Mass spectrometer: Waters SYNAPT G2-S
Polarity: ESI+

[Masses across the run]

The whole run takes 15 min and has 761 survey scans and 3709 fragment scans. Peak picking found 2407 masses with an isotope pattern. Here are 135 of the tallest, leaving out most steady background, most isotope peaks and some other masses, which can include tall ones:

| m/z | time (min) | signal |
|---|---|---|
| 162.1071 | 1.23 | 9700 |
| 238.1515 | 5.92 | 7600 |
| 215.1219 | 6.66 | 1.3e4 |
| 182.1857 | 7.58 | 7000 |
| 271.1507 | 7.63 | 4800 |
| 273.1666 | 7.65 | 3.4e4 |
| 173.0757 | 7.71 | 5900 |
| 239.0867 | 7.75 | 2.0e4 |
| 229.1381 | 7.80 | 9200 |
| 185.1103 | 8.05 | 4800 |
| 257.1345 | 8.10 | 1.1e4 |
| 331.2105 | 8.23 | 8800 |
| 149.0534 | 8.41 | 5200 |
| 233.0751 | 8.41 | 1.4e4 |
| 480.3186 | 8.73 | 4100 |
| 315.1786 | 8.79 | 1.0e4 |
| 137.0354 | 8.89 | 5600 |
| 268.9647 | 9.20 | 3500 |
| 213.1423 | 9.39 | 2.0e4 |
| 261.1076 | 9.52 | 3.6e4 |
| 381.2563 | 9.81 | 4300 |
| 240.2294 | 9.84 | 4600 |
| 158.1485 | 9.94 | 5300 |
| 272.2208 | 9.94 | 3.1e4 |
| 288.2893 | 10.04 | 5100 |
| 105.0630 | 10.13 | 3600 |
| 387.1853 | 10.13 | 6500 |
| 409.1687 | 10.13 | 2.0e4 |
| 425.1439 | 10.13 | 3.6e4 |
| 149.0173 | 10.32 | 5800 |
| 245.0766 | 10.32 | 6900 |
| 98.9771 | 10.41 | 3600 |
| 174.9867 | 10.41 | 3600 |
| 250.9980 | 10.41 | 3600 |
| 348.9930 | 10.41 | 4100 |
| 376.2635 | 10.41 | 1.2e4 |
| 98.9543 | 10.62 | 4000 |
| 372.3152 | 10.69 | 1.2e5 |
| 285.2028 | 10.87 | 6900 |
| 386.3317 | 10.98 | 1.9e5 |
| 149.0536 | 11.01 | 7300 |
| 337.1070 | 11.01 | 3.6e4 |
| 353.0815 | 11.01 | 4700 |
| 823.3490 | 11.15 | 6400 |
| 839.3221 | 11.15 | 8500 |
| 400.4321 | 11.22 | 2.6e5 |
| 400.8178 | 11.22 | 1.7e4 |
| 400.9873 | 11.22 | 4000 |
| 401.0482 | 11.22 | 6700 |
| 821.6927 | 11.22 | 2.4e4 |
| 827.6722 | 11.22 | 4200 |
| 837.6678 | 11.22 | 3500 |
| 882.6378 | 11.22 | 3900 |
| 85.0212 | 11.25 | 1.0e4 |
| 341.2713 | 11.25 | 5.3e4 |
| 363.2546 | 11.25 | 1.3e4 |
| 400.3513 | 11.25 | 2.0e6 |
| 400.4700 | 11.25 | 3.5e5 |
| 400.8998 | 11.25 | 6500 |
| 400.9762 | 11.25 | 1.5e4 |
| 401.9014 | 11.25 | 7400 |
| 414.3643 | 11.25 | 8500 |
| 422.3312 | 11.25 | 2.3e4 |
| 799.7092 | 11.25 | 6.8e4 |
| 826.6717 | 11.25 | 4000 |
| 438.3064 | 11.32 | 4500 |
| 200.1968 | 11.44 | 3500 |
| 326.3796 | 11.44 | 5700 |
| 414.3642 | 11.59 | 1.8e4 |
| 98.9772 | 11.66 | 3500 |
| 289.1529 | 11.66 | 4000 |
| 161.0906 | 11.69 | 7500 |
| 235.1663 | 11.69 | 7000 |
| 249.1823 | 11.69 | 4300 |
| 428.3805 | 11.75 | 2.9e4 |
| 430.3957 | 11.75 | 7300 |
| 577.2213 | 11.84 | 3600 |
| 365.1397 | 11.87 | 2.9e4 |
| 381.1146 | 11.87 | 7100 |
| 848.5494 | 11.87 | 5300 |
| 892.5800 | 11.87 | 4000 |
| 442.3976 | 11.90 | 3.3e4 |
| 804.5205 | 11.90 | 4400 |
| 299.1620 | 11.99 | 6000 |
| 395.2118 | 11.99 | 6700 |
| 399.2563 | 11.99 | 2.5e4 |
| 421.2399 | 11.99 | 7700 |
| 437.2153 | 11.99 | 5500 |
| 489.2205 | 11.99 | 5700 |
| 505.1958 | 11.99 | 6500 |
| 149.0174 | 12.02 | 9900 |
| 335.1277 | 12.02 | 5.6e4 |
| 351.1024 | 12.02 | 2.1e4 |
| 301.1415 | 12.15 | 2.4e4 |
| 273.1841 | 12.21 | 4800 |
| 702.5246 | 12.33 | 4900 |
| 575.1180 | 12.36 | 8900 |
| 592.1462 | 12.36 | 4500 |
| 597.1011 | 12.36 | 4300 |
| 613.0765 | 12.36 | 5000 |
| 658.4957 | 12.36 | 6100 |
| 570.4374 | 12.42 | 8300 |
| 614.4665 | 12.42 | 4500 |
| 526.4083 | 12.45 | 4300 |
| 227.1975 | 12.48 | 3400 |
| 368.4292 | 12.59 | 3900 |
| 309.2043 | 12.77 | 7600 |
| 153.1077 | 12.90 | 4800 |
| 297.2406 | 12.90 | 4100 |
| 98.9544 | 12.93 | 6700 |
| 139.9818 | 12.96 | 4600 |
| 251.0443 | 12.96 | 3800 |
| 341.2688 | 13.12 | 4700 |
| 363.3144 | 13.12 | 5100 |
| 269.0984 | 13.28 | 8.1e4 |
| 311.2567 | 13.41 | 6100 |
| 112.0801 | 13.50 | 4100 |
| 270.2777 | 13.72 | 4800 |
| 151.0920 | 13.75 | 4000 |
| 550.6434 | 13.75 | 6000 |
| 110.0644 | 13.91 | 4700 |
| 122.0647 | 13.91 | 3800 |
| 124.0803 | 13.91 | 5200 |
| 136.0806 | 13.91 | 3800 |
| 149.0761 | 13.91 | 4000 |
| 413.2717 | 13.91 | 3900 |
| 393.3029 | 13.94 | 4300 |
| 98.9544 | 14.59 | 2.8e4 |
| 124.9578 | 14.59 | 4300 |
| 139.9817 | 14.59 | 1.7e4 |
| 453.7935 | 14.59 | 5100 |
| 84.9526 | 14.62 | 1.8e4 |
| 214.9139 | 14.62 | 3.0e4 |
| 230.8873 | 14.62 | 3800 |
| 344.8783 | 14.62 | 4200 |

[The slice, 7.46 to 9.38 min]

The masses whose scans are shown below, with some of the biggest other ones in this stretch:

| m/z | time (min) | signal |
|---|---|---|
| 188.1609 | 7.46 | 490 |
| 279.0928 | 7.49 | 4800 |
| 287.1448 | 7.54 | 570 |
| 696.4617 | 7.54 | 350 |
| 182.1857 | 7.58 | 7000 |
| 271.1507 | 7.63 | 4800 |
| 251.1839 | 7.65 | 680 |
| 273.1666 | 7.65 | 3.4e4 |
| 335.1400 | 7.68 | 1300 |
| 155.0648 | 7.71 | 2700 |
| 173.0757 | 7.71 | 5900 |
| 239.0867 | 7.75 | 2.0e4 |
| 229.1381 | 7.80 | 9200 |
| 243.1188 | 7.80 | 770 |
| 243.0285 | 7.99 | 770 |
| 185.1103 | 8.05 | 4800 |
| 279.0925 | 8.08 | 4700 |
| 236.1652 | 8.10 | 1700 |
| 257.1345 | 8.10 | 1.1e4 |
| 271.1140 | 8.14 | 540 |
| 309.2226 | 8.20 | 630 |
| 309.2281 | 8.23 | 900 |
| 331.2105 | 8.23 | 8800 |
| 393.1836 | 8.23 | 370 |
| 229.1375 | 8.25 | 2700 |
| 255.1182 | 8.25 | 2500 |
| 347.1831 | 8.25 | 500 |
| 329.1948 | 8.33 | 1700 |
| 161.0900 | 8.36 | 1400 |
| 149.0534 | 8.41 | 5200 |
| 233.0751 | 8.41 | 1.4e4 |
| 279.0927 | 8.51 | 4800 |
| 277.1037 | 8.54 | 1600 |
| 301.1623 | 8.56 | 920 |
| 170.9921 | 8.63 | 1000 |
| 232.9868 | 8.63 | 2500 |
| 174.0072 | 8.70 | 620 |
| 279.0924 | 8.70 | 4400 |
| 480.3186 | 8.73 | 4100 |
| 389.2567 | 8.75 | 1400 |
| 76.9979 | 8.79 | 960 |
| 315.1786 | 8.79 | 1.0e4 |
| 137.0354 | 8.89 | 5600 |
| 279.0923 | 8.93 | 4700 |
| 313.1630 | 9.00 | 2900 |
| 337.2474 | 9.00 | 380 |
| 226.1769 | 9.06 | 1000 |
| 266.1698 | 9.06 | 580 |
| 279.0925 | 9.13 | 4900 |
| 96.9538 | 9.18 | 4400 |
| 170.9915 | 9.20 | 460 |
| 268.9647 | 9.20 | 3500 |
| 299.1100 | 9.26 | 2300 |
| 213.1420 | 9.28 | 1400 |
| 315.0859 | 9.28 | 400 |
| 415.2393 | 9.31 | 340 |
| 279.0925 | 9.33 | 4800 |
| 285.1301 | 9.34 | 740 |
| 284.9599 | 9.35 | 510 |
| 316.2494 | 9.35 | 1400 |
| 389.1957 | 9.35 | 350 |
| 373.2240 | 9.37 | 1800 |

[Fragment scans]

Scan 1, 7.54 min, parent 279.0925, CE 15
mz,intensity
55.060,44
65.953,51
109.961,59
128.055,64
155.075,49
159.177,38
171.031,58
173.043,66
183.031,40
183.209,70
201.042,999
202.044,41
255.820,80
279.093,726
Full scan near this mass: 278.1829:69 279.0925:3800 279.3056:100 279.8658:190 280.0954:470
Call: Ion formula C18H16OP+; adduct and structure open. Some main peaks are unassigned, so the spectrum may be mixed.

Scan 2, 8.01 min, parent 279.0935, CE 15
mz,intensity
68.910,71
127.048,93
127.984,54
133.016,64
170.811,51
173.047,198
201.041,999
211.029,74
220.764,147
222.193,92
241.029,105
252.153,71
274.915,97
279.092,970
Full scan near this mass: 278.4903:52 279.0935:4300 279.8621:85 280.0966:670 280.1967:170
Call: Ion formula probably C18H16OP+. Some main peaks are unassigned, so the spectrum may be mixed.

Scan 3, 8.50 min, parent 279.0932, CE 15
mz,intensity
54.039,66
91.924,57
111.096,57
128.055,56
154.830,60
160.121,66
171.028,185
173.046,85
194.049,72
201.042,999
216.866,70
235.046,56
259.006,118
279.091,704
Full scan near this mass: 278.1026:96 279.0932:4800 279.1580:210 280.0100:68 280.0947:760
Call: Ion formula C18H16OP+; adduct and structure open. Some main peaks are unassigned, so the spectrum may be mixed.

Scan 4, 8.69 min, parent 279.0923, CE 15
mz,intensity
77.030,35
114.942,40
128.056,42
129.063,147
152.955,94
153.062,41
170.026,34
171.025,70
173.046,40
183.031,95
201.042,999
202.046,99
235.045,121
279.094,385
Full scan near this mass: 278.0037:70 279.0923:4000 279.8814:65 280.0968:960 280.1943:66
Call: Tentatively Triphenylphosphine oxide, O=P(c1ccccc1)(c1ccccc1)c1ccccc1 (C18H15OP, [M+H]+). Some main peaks are unassigned, so the spectrum may be mixed.

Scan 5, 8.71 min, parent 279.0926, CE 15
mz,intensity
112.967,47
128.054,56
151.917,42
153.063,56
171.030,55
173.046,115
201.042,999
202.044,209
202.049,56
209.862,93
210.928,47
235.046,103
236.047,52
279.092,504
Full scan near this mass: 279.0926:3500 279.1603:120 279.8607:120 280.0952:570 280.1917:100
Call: Likely Triphenylphosphine oxide, O=P(c1ccccc1)(c1ccccc1)c1ccccc1 (C18H15OP, [M+H]+). Some main peaks are unassigned, so the spectrum may be mixed.

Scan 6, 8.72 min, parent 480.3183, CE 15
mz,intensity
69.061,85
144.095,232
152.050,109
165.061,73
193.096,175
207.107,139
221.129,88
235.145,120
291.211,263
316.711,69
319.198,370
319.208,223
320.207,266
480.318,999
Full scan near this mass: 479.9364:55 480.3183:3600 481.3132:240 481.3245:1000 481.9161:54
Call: Unknown.

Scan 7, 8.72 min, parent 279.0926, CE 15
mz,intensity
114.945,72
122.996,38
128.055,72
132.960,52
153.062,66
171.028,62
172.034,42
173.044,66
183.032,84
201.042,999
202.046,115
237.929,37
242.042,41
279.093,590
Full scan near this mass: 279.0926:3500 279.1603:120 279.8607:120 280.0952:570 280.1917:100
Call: Ion formula C18H16OP+; adduct and structure open. A better scan would help confirm this. Some main peaks are unassigned, so the spectrum may be mixed.

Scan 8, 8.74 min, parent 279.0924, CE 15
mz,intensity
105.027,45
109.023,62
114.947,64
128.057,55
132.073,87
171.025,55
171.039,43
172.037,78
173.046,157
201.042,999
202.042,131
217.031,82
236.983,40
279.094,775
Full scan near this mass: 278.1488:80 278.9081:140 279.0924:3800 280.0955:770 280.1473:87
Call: Ion formula C18H16OP+; adduct and structure open. Some main peaks are unassigned, so the spectrum may be mixed.

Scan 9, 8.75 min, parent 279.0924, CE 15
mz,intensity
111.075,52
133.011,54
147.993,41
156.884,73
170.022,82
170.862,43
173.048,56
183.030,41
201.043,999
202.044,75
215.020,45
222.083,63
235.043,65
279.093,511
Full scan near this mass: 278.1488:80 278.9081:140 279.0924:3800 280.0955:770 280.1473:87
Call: Tentatively Triphenylphosphine oxide, O=P(c1ccccc1)(c1ccccc1)c1ccccc1 (C18H15OP, [M+H]+). Some main peaks are unassigned, so the spectrum may be mixed.

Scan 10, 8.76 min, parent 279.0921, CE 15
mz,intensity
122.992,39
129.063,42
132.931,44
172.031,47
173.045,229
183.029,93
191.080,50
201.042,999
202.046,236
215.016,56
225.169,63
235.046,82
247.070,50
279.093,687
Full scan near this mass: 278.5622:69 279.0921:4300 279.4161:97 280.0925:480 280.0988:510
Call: Ion formula C18H16OP+; adduct and structure open. Some main peaks are unassigned, so the spectrum may be mixed.

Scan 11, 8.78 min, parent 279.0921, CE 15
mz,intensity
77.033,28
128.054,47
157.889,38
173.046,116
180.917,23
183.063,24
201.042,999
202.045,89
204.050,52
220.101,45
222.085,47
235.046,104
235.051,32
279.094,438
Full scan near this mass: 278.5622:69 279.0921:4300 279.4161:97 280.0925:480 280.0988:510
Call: Likely Triphenylphosphine oxide, O=P(c1ccccc1)(c1ccccc1)c1ccccc1 (C18H15OP, [M+H]+). Some main peaks are unassigned, so the spectrum may be mixed.

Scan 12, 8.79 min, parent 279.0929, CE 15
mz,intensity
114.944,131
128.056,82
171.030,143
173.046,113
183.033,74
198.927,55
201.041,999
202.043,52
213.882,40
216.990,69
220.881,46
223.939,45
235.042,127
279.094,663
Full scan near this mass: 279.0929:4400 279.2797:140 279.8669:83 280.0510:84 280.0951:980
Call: Tentatively Triphenylphosphine oxide, O=P(c1ccccc1)(c1ccccc1)c1ccccc1 (C18H15OP, [M+H]+). Some main peaks are unassigned, so the spectrum may be mixed.

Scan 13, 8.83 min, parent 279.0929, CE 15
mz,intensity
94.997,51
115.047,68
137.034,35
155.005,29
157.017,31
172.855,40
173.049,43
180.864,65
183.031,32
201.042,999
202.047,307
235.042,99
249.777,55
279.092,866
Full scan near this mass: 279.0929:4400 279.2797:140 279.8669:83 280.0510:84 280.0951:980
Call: Tentatively Triphenylphosphine oxide, O=P(c1ccccc1)(c1ccccc1)c1ccccc1 (C18H15OP, [M+H]+). Some main peaks are unassigned, so the spectrum may be mixed.

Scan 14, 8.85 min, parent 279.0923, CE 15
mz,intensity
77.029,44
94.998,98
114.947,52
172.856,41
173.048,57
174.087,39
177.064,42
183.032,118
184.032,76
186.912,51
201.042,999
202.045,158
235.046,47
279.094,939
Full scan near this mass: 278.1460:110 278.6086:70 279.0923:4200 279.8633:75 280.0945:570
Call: Ion formula C18H16OP+; adduct and structure open. Some main peaks are unassigned, so the spectrum may be mixed.

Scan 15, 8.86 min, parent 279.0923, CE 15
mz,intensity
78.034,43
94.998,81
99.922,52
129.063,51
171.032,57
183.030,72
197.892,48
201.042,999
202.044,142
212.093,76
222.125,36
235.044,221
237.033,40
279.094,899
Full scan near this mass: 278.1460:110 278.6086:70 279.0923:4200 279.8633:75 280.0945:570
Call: Ion formula C18H16OP+; adduct and structure open. Some main peaks are unassigned, so the spectrum may be mixed.

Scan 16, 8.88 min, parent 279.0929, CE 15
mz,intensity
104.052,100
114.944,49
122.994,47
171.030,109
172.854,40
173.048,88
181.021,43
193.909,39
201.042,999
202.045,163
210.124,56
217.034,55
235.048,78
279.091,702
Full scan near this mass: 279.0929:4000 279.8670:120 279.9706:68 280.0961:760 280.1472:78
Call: Likely Triphenylphosphine oxide, O=P(c1ccccc1)(c1ccccc1)c1ccccc1 (C18H15OP, [M+H]+). Some main peaks are unassigned, so the spectrum may be mixed.

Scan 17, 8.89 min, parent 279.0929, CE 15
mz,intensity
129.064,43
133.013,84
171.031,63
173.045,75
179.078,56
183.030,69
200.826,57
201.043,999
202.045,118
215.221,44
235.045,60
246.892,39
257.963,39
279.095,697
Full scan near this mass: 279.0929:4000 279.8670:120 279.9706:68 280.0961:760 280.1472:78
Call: Tentatively Triphenylphosphine oxide, O=P(c1ccccc1)(c1ccccc1)c1ccccc1 (C18H15OP, [M+H]+). A better scan would help confirm this.
Structure candidates for C18H15OP [M+H]+, most likely first: Triphenylphosphine oxide, O=P(c1ccccc1)(c1ccccc1)c1ccccc1: 0.58 | not listed: 0.42
Annotated peaks: 201.043 C12H10OP+ loss of C6H6

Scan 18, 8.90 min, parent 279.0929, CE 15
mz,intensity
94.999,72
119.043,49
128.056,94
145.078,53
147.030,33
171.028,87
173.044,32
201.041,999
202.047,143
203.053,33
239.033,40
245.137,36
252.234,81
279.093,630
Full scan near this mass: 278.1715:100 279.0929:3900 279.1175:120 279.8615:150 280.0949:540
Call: Likely Triphenylphosphine oxide, O=P(c1ccccc1)(c1ccccc1)c1ccccc1 (C18H15OP, [M+H]+). Some main peaks are unassigned, so the spectrum may be mixed.

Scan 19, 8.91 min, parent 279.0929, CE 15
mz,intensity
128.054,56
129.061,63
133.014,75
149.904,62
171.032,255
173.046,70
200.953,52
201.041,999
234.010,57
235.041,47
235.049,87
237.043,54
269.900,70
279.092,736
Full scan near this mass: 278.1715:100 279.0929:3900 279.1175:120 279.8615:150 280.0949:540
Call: Ion formula C18H16OP+; adduct and structure open. Some main peaks are unassigned, so the spectrum may be mixed.

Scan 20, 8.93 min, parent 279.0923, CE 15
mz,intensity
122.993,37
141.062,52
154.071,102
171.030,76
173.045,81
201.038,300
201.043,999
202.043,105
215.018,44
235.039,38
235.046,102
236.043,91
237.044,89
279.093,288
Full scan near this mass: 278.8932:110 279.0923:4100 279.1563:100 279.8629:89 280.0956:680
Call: Ion formula C18H16OP+; adduct and structure open. Some main peaks are unassigned, so the spectrum may be mixed.

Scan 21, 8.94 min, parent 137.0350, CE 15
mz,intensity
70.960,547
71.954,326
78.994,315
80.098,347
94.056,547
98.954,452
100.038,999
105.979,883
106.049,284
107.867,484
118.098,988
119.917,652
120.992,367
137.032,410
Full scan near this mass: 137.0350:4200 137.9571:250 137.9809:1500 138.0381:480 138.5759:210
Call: Unassigned.

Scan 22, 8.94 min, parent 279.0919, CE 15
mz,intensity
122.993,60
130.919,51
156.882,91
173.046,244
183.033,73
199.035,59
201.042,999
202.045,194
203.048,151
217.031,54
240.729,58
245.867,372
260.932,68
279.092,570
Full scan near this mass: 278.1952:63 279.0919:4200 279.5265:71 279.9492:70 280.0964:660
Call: Ion formula C18H16OP+; adduct and structure open. Some main peaks are unassigned, so the spectrum may be mixed.

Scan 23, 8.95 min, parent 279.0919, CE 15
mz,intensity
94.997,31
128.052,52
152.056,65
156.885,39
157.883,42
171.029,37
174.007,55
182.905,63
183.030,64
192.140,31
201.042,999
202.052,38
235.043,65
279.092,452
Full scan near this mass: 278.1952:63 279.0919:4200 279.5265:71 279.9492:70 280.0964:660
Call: Ion formula C18H16OP+; adduct and structure open. Some main peaks are unassigned, so the spectrum may be mixed.

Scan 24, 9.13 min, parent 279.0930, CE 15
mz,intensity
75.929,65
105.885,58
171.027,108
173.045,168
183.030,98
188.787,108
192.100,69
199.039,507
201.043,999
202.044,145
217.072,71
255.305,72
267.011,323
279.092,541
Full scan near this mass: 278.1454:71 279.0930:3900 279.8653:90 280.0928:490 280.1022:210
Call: Ion formula C18H16OP+; adduct and structure open. Some main peaks are unassigned, so the spectrum may be mixed.

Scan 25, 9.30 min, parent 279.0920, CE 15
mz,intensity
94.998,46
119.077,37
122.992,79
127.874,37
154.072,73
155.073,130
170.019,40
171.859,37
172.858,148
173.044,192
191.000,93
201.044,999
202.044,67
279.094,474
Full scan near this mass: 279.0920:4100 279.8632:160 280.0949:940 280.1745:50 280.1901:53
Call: Tentatively Triphenylphosphine oxide, O=P(c1ccccc1)(c1ccccc1)c1ccccc1 (C18H15OP, [M+H]+).
Structure candidates for C18H15OP [M+H]+, most likely first: Triphenylphosphine oxide, O=P(c1ccccc1)(c1ccccc1)c1ccccc1: 0.62 | not listed: 0.38
Annotated peaks: 201.044 C12H10OP+ loss of C6H6 | 279.094 C18H16OP+ precursor

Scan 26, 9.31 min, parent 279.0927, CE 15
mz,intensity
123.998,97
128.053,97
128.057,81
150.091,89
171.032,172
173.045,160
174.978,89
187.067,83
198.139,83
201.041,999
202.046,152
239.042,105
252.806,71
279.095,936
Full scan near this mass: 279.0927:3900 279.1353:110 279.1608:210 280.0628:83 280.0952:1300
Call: Ion formula C18H16OP+; adduct and structure open. Some main peaks are unassigned, so the spectrum may be mixed.

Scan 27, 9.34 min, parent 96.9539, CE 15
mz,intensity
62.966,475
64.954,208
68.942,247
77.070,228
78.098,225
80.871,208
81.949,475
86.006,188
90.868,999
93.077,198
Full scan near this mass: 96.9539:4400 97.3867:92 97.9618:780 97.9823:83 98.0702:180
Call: Precursor loses H2S to 62.966.

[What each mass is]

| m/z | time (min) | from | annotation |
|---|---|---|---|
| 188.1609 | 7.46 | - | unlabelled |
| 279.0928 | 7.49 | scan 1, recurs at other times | probably C18H16OP+ (the spectrum may be mixed) (perhaps background, or a peak's tail) |
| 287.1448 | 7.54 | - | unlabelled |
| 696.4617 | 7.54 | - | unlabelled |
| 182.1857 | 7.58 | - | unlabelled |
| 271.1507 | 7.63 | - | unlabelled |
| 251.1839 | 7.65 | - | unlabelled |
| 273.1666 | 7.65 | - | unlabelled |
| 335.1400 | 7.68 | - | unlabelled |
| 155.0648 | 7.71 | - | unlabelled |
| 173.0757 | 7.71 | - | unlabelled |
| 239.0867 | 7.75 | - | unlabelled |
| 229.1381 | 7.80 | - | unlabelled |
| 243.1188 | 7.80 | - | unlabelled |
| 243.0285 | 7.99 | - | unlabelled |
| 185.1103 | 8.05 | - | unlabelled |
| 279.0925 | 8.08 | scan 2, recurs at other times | tentatively C18H16OP+ (the spectrum may be mixed) (perhaps background, or a peak's tail) |
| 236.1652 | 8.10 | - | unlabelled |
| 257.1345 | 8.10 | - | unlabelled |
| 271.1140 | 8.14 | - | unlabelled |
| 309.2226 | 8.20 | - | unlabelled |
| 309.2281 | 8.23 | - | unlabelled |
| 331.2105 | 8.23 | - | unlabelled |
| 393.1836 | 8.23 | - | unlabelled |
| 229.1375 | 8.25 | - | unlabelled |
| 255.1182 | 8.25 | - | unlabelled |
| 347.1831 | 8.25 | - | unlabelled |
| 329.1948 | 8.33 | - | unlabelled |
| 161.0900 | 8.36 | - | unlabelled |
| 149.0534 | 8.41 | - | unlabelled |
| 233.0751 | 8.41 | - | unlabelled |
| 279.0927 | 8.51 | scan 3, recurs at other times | probably C18H16OP+ (the spectrum may be mixed) (perhaps background, or a peak's tail) |
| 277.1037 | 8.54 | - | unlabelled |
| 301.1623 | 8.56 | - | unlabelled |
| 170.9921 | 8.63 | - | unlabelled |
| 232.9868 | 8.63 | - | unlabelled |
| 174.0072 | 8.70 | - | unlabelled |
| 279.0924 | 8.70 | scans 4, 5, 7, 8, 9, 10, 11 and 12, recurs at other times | likely Triphenylphosphine oxide, C18H15OP [M+H]+ (the spectrum may be mixed), usually a lab contaminant (perhaps background, or a peak's tail) |
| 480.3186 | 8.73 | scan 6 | unlabelled |
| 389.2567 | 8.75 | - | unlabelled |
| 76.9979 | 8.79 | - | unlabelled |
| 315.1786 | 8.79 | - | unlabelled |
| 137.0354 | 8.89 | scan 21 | unlabelled |
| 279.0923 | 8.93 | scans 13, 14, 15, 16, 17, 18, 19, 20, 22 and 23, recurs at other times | likely Triphenylphosphine oxide, C18H15OP [M+H]+ (the spectrum may be mixed), usually a lab contaminant (perhaps background, or a peak's tail) |
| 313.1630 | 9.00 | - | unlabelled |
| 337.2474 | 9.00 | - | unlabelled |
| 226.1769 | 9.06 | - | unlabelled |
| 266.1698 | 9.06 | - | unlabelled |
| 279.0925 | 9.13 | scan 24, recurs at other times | probably C18H16OP+ (the spectrum may be mixed) (perhaps background, or a peak's tail) |
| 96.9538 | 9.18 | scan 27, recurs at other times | unlabelled (perhaps background, or a peak's tail) |
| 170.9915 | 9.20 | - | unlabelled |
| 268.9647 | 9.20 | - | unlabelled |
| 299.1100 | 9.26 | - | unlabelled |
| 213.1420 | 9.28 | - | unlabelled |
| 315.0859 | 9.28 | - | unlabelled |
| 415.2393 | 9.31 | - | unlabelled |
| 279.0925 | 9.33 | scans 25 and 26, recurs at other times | tentatively Triphenylphosphine oxide, C18H15OP [M+H]+, usually a lab contaminant (perhaps background, or a peak's tail) |
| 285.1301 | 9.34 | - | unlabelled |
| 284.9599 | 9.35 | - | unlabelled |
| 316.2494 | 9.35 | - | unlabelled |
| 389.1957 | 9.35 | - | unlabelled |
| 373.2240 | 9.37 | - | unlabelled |